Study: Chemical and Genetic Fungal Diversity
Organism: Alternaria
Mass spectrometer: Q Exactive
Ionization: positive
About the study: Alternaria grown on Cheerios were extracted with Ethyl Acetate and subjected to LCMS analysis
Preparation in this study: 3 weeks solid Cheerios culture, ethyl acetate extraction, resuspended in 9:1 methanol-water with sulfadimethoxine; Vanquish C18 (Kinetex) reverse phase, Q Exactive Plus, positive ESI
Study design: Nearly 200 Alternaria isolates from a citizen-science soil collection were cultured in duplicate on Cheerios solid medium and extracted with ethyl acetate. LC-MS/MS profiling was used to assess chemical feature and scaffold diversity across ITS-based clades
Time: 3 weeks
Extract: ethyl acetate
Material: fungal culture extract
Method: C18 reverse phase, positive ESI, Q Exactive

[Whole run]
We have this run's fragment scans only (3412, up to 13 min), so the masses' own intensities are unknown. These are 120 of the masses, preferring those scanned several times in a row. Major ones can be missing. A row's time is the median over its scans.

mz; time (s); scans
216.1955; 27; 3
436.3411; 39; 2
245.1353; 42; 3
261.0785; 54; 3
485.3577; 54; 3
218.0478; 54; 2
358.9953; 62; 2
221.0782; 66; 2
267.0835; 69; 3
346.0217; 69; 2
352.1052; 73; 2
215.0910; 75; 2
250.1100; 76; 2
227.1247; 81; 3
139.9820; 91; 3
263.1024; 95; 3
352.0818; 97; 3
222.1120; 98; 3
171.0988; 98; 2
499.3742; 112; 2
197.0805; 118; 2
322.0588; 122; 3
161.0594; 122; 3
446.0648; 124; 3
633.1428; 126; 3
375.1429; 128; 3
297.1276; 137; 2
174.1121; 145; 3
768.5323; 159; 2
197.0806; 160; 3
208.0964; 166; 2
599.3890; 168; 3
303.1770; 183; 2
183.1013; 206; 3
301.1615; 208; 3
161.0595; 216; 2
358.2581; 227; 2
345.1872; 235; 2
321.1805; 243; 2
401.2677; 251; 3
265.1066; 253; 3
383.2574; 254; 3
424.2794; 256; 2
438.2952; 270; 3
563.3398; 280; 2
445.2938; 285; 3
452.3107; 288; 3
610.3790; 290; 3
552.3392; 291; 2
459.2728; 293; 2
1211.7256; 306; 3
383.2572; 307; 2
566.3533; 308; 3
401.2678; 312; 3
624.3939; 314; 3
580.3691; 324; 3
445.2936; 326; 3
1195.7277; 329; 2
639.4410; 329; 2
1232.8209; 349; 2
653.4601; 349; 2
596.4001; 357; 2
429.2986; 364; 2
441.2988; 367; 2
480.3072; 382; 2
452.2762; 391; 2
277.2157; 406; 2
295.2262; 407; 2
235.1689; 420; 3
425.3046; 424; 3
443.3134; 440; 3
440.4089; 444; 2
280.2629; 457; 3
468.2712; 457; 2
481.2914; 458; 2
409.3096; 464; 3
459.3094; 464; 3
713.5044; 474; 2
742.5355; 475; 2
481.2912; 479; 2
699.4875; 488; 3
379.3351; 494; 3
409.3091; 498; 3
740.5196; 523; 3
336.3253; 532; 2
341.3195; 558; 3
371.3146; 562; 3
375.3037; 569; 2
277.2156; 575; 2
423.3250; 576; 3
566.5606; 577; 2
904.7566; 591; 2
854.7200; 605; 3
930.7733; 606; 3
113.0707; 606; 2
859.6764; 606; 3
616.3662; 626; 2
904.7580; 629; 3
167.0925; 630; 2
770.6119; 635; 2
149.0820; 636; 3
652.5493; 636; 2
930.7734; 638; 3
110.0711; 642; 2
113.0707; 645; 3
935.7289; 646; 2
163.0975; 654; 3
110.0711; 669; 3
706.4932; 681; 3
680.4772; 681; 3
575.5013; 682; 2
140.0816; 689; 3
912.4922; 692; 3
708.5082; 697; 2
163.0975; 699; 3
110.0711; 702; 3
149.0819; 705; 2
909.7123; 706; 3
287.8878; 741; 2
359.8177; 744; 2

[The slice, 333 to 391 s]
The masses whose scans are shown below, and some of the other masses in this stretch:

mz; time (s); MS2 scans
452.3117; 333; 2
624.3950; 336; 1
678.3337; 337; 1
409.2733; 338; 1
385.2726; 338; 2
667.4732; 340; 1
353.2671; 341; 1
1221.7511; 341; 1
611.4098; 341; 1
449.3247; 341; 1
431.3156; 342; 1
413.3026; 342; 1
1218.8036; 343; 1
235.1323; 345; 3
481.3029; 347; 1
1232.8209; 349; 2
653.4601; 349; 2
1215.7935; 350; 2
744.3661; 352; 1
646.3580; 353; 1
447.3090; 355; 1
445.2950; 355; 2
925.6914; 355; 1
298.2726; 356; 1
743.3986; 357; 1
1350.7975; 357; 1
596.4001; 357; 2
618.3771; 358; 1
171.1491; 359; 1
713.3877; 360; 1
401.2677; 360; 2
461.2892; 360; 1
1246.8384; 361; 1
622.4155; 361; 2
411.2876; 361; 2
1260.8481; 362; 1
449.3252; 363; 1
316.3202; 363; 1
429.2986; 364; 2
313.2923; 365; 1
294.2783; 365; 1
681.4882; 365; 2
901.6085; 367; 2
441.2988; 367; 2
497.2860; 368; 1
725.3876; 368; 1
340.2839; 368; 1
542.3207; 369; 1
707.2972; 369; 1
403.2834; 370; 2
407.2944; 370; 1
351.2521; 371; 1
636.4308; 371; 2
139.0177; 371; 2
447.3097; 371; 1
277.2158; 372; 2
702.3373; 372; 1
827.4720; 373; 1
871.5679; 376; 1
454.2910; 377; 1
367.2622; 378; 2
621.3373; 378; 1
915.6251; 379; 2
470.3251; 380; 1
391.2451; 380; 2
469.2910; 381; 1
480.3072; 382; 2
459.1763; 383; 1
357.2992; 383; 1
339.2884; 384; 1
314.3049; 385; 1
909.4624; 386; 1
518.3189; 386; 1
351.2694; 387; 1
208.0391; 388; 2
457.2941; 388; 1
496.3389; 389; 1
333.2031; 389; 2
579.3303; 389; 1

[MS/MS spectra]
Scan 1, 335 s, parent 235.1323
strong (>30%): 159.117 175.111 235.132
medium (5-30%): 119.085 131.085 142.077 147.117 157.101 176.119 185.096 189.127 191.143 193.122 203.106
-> Ion formula C14H19O3+; adduct and structure open. Confidence 1.00. Likely class: Pyrans.
Peaks:
119.085: C9H11+
131.085: C10H11+
142.077: C11H10+•
147.117: C11H15+ (loss of C3H4O3)
157.101: C12H13+ (loss of C2H6O3)
159.117: C12H15+ (loss of C2H4O3)
175.111: C12H15O+ (loss of C2H4O2)
176.119: C12H16O+•
185.096: C13H13O+
189.127: C13H17O+ (loss of CH2O2)
191.143: C13H19O+ (loss of CO2)
193.122: C12H17O2+ (loss of C2H2O)
203.106: C13H15O2+ (loss of CH4O)
235.132: precursor

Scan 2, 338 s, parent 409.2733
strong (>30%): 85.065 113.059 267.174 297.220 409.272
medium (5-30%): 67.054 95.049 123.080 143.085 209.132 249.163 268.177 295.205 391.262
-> Best ion formula, uncertain: C27H37O3+. Confidence 0.55.
Peaks:
67.054: C5H7+
85.065: C5H9O+
95.049: C6H7O+
113.059: C6H9O2+
123.080: C8H11O+
143.085: C11H11+
209.132: C16H17+
249.163: C19H21+
267.174: C19H23O+
295.205: C21H27O+
297.220: C21H29O+
391.262: C27H35O2+ (loss of H2O)
409.272: precursor

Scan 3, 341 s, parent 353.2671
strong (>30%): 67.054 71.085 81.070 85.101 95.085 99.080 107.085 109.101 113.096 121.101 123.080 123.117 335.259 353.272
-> [M+H]+ of C21H36O4. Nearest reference: MG 18:3; the fit is partial.
Peaks:
67.054: C5H7+
81.070: C6H9+
95.085: C7H11+
99.080: C6H11O+
107.085: C8H11+
109.101: C8H13+
121.101: C9H13+
123.117: C9H15+
353.272: precursor

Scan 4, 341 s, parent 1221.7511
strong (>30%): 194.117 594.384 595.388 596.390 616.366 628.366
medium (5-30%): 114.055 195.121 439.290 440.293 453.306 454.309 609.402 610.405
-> By mass alone: 114.055 C5H8NO2+. Formula: undetermined. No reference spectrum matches.

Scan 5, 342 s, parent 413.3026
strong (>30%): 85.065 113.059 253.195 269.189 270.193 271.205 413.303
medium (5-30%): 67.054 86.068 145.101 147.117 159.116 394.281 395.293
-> Ion formula C27H41O3+; adduct and structure open. May be an in-source fragment. Confidence 1.00.
Peaks:
67.054: C5H7+
85.065: C5H9O+
113.059: C6H9O2+
145.101: C11H13+
147.117: C11H15+
159.116: C12H15+
253.195: C19H25+
269.189: C19H25O+
271.205: C19H27O+
395.293: C27H39O2+ (loss of H2O)
413.303: precursor

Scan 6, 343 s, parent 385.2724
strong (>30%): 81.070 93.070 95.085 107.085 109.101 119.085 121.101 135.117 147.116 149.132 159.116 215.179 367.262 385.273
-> Level 2: terpestacin | C25H38O4 | [M+H-H2O]+ | CC1=CCC2(C)C(=O)C(O)=C(C(C)CO)C2CC=C(C)C(O)CCC(C)=CCC1.
Peaks:
81.070: C6H9+
93.070: C7H9+
95.085: C7H11+
107.085: C8H11+
109.101: C8H13+
119.085: C9H11+
121.101: C9H13+
135.117: C10H15+
147.116: C11H15+
149.132: C11H17+
159.116: C12H15+
215.179: C16H23+
367.262: C25H35O2+ (loss of H2O)
385.273: precursor

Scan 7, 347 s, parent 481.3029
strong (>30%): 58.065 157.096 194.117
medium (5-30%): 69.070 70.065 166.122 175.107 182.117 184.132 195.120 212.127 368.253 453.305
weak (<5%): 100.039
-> Likely formula C24H40N4O6 ([M+H]+, ion C24H41N4O6+). Confidence 1.00. Likely class: Peptidomimetics.
Peaks:
58.065: C3H8N+
69.070: C5H9+
70.065: C4H8N+
100.039: C4H6NO2+
157.096: C7H13N2O2+
166.122: C10H16NO+
175.107: C7H15N2O3+
182.117: C10H16NO2+
184.132: C10H18NO2+
194.117: C11H16NO2+
212.127: C11H18NO3+
368.253: C19H34N3O4+
453.305: C23H41N4O5+ (loss of CO)

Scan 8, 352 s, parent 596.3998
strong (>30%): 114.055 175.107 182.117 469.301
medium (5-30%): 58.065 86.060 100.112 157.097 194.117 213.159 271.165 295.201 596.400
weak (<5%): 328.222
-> Likely formula C30H53N5O7 ([M+H]+, ion C30H54N5O7+). Confidence 0.99. Likely class: Peptidomimetics.
Peaks:
58.065: C3H8N+
86.060: C4H8NO+
100.112: C6H14N+
114.055: C5H8NO2+
157.097: C7H13N2O2+
175.107: C7H15N2O3+
182.117: C10H16NO2+
194.117: C11H16NO2+
213.159: C11H21N2O2+
271.165: C13H23N2O4+
295.201: C16H27N2O3+
328.222: C16H30N3O4+
469.301: C23H41N4O6+
596.400: precursor

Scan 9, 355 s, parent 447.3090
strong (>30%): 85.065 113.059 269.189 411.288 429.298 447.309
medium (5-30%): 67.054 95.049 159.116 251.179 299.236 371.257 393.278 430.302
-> Ion formula C27H43O5+; adduct and structure open. Confidence 1.00. Likely class: Steroids and steroid derivatives.
Peaks:
67.054: C5H7+
85.065: C5H9O+
95.049: C6H7O+
113.059: C6H9O2+
159.116: C12H15+
269.189: C19H25O+
299.236: C21H31O+
371.257: C24H35O3+ (loss of C3H8O2)
393.278: C27H37O2+ (loss of 3 H2O)
411.288: C27H39O3+ (loss of 2 H2O)
429.298: C27H41O4+ (loss of H2O)
447.309: precursor

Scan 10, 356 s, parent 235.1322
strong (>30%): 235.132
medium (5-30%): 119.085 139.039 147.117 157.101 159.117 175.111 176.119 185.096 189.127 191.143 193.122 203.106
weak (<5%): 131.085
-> Ion formula C14H19O3+; adduct and structure open. Confidence 1.00. Likely class: Pyrans.
Peaks:
119.085: C9H11+
131.085: C10H11+
139.039: C7H7O3+ (loss of C7H12)
147.117: C11H15+ (loss of C3H4O3)
157.101: C12H13+ (loss of C2H6O3)
159.117: C12H15+ (loss of C2H4O3)
175.111: C12H15O+ (loss of C2H4O2)
176.119: C12H16O+•
185.096: C13H13O+
189.127: C13H17O+ (loss of CH2O2)
191.143: C13H19O+ (loss of CO2)
193.122: C12H17O2+ (loss of C2H2O)
203.106: C13H15O2+ (loss of CH4O)
235.132: precursor

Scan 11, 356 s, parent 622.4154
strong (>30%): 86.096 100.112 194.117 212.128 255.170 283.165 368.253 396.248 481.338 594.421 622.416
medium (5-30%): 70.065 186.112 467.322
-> Likely formula C32H55N5O7 ([M+H]+, ion C32H56N5O7+). Confidence 1.00. Likely class: Peptidomimetics.
Peaks:
70.065: C4H8N+
86.096: C5H12N+
100.112: C6H14N+
186.112: C9H16NO3+
194.117: C11H16NO2+
212.128: C11H18NO3+
255.170: C13H23N2O3+
283.165: C14H23N2O4+
368.253: C19H34N3O4+
396.248: C20H34N3O5+
467.322: C24H43N4O5+
481.338: C25H45N4O5+
594.421: C31H56N5O6+ (loss of CO)
622.416: precursor

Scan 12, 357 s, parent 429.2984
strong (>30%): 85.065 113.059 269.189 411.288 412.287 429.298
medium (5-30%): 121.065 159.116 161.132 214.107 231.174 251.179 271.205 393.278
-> Likely formula C27H40O4 ([M+H]+, ion C27H41O4+). Confidence 0.78. Likely class: Steroids and steroid derivatives.
Peaks:
85.065: C5H9O+
113.059: C6H9O2+
121.065: C8H9O+
159.116: C12H15+
161.132: C12H17+
231.174: C16H23O+
251.179: C19H23+
269.189: C19H25O+
271.205: C19H27O+
393.278: C27H37O2+ (loss of 2 H2O)
411.288: C27H39O3+ (loss of H2O)
429.298: precursor

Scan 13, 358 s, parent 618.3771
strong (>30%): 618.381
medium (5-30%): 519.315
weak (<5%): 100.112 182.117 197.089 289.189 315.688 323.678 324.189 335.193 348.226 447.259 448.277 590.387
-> By mass alone: 100.112 C6H14N+. Formula: undetermined. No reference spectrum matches.

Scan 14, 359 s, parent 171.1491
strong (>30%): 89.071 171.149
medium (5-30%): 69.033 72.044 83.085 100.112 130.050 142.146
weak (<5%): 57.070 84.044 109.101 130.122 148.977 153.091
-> Likely formula C9H18N2O ([M+H]+, ion C9H19N2O+). A better scan would help confirm this. Confidence 0.80.
Peaks:
57.070: C4H9+
69.033: C4H5O+
72.044: C3H6NO+ (loss of C6H13N)
83.085: C6H11+ (loss of C3H8N2O)
84.044: C4H6NO+ (loss of C5H13N)
89.071: C3H9N2O+ (loss of C6H10)
100.112: C6H14N+ (loss of C3H5NO)
109.101: C8H13+ (loss of CH6N2O)
130.122: C7H16NO+ (loss of C2H3N)
171.149: precursor

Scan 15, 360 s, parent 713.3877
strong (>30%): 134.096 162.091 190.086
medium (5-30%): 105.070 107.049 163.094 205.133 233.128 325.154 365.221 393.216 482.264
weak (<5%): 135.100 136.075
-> Best ion formula, uncertain: C41H53N4O7+. Confidence 0.56.
Peaks:
105.070: C8H9+
107.049: C7H7O+
134.096: C9H12N+
136.075: C8H10NO+
162.091: C10H12NO+
190.086: C11H12NO2+
205.133: C12H17N2O+
233.128: C13H17N2O2+
325.154: C19H21N2O3+
365.221: C23H29N2O2+
393.216: C24H29N2O3+
482.264: C27H36N3O5+

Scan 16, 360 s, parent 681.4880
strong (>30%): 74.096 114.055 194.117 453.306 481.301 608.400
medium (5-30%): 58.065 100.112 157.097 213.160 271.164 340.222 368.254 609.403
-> Best ion formula, uncertain: C35H65N6O7+. Confidence 0.54.
Peaks:
58.065: C3H8N+
74.096: C4H12N+
100.112: C6H14N+
114.055: C5H8NO2+
157.097: C7H13N2O2+
194.117: C11H16NO2+
213.160: C11H21N2O2+
271.164: C13H23N2O4+
340.222: C17H30N3O4+
368.254: C19H34N3O4+
453.306: C23H41N4O5+
481.301: C24H41N4O6+
608.400: C31H54N5O7+ (loss of C4H11N)

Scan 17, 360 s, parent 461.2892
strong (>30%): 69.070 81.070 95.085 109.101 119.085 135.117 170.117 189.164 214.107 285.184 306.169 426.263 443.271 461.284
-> By mass alone: 170.117 C9H16NO2+, 135.117 C10H15+, 119.085 C9H11+, 109.101 C8H13+, 95.085 C7H11+, 81.070 C6H9+, 69.070 C5H9+. Formula: undetermined. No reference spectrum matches.

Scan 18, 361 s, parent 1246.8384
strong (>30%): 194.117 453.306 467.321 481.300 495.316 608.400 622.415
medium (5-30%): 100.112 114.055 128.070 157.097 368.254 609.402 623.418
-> By mass alone: 157.097 C7H13N2O2+, 128.070 C6H10NO2+, 114.055 C5H8NO2+, 100.112 C6H14N+. Formula: undetermined. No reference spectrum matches.

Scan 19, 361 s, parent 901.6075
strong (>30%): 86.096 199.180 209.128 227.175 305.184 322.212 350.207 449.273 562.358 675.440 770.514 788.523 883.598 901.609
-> Precursor loses H2O to 883.598. By mass alone: 86.096 C5H12N+. Commonly read as 86.096 (leucine or isoleucine immonium), though other structures fit. Formula: undetermined. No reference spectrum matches.

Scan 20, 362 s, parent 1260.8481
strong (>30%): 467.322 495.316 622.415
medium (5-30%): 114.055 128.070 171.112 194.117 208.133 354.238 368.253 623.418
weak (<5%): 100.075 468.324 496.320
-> Comes out with scan 11, and the two masses fit one molecule, C32H55N5O7, as [M+H]+ there and [2M+NH4]+ here. So this ion is probably C64H114N11O14+.

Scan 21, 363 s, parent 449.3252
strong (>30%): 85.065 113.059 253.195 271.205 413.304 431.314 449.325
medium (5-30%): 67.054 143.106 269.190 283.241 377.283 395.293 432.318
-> Best ion formula, uncertain: C27H45O5+. Confidence 0.59.
Peaks:
67.054: C5H7+
85.065: C5H9O+
113.059: C6H9O2+
143.106: C8H15O2+
271.205: C19H27O+
283.241: C21H31+
377.283: C27H37O+
395.293: C27H39O2+ (loss of 3 H2O)
413.304: C27H41O3+ (loss of 2 H2O)
431.314: C27H43O4+ (loss of H2O)
449.325: precursor

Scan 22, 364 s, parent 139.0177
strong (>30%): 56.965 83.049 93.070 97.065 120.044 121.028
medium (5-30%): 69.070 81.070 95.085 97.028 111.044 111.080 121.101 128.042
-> Reads as calcium adduct ion (CaC4H7N2O+). A better scan would help confirm this. Confidence 0.77.

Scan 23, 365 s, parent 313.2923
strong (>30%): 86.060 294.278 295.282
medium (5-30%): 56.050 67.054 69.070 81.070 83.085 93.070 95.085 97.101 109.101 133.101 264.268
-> Best ion formula, uncertain: C19H38NO2+. What was isolated is the M+1 isotope of that ion. Confidence 0.83.

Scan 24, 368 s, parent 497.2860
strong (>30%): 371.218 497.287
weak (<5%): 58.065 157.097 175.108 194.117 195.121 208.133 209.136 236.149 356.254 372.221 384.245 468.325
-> Best ion formula, uncertain: C28H42NaO6+. Confidence 0.51.
Peaks:
371.218: C21H32NaO4+
497.287: precursor

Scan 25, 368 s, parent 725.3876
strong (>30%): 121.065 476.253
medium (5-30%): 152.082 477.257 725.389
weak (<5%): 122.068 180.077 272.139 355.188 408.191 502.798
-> Best ion formula, uncertain: C42H53N4O7+. Another ion of the same compound would help confirm this. Confidence 0.58.
Peaks:
121.065: C8H9O+
152.082: C7H10N3O+
476.253: C28H34N3O4+
725.389: precursor

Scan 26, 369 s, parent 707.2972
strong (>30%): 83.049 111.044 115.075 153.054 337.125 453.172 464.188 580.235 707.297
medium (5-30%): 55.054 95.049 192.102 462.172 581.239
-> By mass alone: 153.054 C8H9O3+, 115.075 C6H11O2+, 111.044 C6H7O2+, 95.049 C6H7O+, 83.049 C5H7O+, 55.054 C4H7+. Formula: undetermined. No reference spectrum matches.

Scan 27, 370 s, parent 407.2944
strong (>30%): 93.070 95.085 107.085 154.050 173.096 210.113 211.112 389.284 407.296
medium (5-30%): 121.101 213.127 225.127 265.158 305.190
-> Precursor loses H2O to 389.284. By mass alone: 154.050 C7H8NO3+, 121.101 C9H13+, 107.085 C8H11+, 95.085 C7H11+, 93.070 C7H9+. Formula: undetermined. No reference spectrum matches.

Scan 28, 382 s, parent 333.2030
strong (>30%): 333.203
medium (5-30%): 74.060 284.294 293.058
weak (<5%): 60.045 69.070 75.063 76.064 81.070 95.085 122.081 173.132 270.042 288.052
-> Best ion formula, uncertain: C18H30NaO4+. A better scan would help confirm this.

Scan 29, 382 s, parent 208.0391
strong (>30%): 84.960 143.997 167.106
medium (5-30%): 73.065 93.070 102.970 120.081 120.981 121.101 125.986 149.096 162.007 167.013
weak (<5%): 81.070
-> Reads as calcium adduct ion (CaC7H10N3O2+). Confidence 0.53.

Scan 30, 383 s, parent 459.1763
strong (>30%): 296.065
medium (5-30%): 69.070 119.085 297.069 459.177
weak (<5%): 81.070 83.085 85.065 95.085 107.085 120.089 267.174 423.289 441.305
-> Likely formula C26H28O6 ([M+Na]+, ion C26H28NaO6+). Confidence 0.80.
Peaks:
69.070: C5H9+
119.085: C9H11+
296.065: C15H13NaO5+•
459.177: precursor

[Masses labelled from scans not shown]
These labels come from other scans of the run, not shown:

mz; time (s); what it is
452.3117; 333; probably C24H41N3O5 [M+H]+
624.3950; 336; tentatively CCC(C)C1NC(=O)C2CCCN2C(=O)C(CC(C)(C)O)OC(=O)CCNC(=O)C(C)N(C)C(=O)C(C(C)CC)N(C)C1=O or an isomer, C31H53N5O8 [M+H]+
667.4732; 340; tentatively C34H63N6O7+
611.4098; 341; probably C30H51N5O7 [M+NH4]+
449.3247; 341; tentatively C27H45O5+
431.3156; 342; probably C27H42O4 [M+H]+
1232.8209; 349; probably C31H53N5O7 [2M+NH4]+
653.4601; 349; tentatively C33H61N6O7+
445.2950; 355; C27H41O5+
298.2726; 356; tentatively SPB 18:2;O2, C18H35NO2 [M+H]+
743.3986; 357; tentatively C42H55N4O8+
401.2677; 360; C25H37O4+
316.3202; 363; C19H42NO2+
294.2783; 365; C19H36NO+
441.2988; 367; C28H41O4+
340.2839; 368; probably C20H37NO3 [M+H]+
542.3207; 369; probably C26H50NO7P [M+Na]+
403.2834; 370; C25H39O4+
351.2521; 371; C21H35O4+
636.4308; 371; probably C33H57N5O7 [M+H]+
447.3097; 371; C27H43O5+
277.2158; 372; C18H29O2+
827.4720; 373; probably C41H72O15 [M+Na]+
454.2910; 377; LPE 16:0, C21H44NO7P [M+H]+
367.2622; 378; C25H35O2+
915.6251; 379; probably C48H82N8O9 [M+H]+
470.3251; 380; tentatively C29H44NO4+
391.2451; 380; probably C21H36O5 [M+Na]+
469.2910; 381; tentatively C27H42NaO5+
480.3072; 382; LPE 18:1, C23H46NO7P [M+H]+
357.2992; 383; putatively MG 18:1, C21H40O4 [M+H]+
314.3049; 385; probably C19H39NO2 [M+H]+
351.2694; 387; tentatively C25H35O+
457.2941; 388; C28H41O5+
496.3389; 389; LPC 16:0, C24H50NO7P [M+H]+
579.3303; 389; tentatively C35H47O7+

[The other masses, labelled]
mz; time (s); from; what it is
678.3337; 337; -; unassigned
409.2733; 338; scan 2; tentatively C27H37O3+
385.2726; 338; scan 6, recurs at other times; putatively terpestacin, C25H38O4 [M+H-H2O]+ (perhaps background, or a peak's tail)
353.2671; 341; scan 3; tentatively MG 18:3 or an isomer, C21H36O4 [M+H]+
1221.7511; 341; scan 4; unassigned
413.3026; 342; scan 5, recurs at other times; C27H41O3+ (perhaps background, or a peak's tail)
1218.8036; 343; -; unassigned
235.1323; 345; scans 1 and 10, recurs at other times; C14H19O3+ (perhaps background, or a peak's tail)
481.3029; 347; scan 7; probably C24H40N4O6 [M+H]+
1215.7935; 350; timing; probably [2M+H]+ of the molecule that gives 1232.8209 (C31H53N5O7)
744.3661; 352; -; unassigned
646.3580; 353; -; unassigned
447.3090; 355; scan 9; C27H43O5+
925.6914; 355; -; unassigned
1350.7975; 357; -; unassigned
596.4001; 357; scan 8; probably C30H53N5O7 [M+H]+
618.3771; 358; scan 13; unassigned
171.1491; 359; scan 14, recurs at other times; probably C9H18N2O [M+H]+ (perhaps background, or a peak's tail)
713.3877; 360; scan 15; tentatively C41H53N4O7+
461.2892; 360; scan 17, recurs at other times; unassigned (perhaps background, or a peak's tail)
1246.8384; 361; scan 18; unassigned
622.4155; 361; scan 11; probably C32H55N5O7 [M+H]+
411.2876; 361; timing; probably [M+H-H2O]+ of the molecule that gives 429.2986 (C27H40O4)
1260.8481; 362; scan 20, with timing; probably [2M+NH4]+ of the molecule that gives 622.4155 (C32H55N5O7)
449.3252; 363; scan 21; tentatively C27H45O5+
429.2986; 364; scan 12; probably C27H40O4 [M+H]+
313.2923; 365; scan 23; perhaps an isotope peak of C19H38NO2+
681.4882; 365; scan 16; tentatively C35H65N6O7+
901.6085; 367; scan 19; unassigned
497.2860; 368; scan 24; tentatively C28H42NaO6+
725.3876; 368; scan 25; tentatively C42H53N4O7+
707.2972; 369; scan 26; unassigned
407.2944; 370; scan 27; unassigned
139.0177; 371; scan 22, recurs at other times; probably a calcium adduct ion (perhaps background, or a peak's tail)
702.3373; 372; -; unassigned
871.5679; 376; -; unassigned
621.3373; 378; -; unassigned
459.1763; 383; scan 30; probably C26H28O6 [M+Na]+
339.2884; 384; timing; probably [M+H-H2O]+ of the molecule that gives 357.2992 (putatively MG 18:1)
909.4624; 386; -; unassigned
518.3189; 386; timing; probably [M+Na]+ of the molecule that gives 496.3389 (LPC 16:0)
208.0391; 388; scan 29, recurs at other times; probably a calcium adduct ion (perhaps background, or a peak's tail)
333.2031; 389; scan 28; tentatively C18H30NaO4+

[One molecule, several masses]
- At 349 s, 2 masses probably come from one molecule, C31H53N5O7: 1232.8209 [2M+NH4]+ and 1215.7935 [2M+H]+.
- At 361 s, 2 masses probably come from one molecule, C32H55N5O7: 622.4155 [M+H]+ and 1260.8481 [2M+NH4]+.
- At 364 s, 2 masses probably come from one molecule, C27H40O4: 429.2986 [M+H]+ and 411.2876 [M+H-H2O]+.
- At 383 s, 2 masses probably come from one molecule, putatively MG 18:1 (C21H40O4): 357.2992 [M+H]+ and 339.2884 [M+H-H2O]+.
- At 389 s, 2 masses probably come from one molecule, LPC 16:0 (C24H50NO7P): 496.3389 [M+H]+ and 518.3189 [M+Na]+.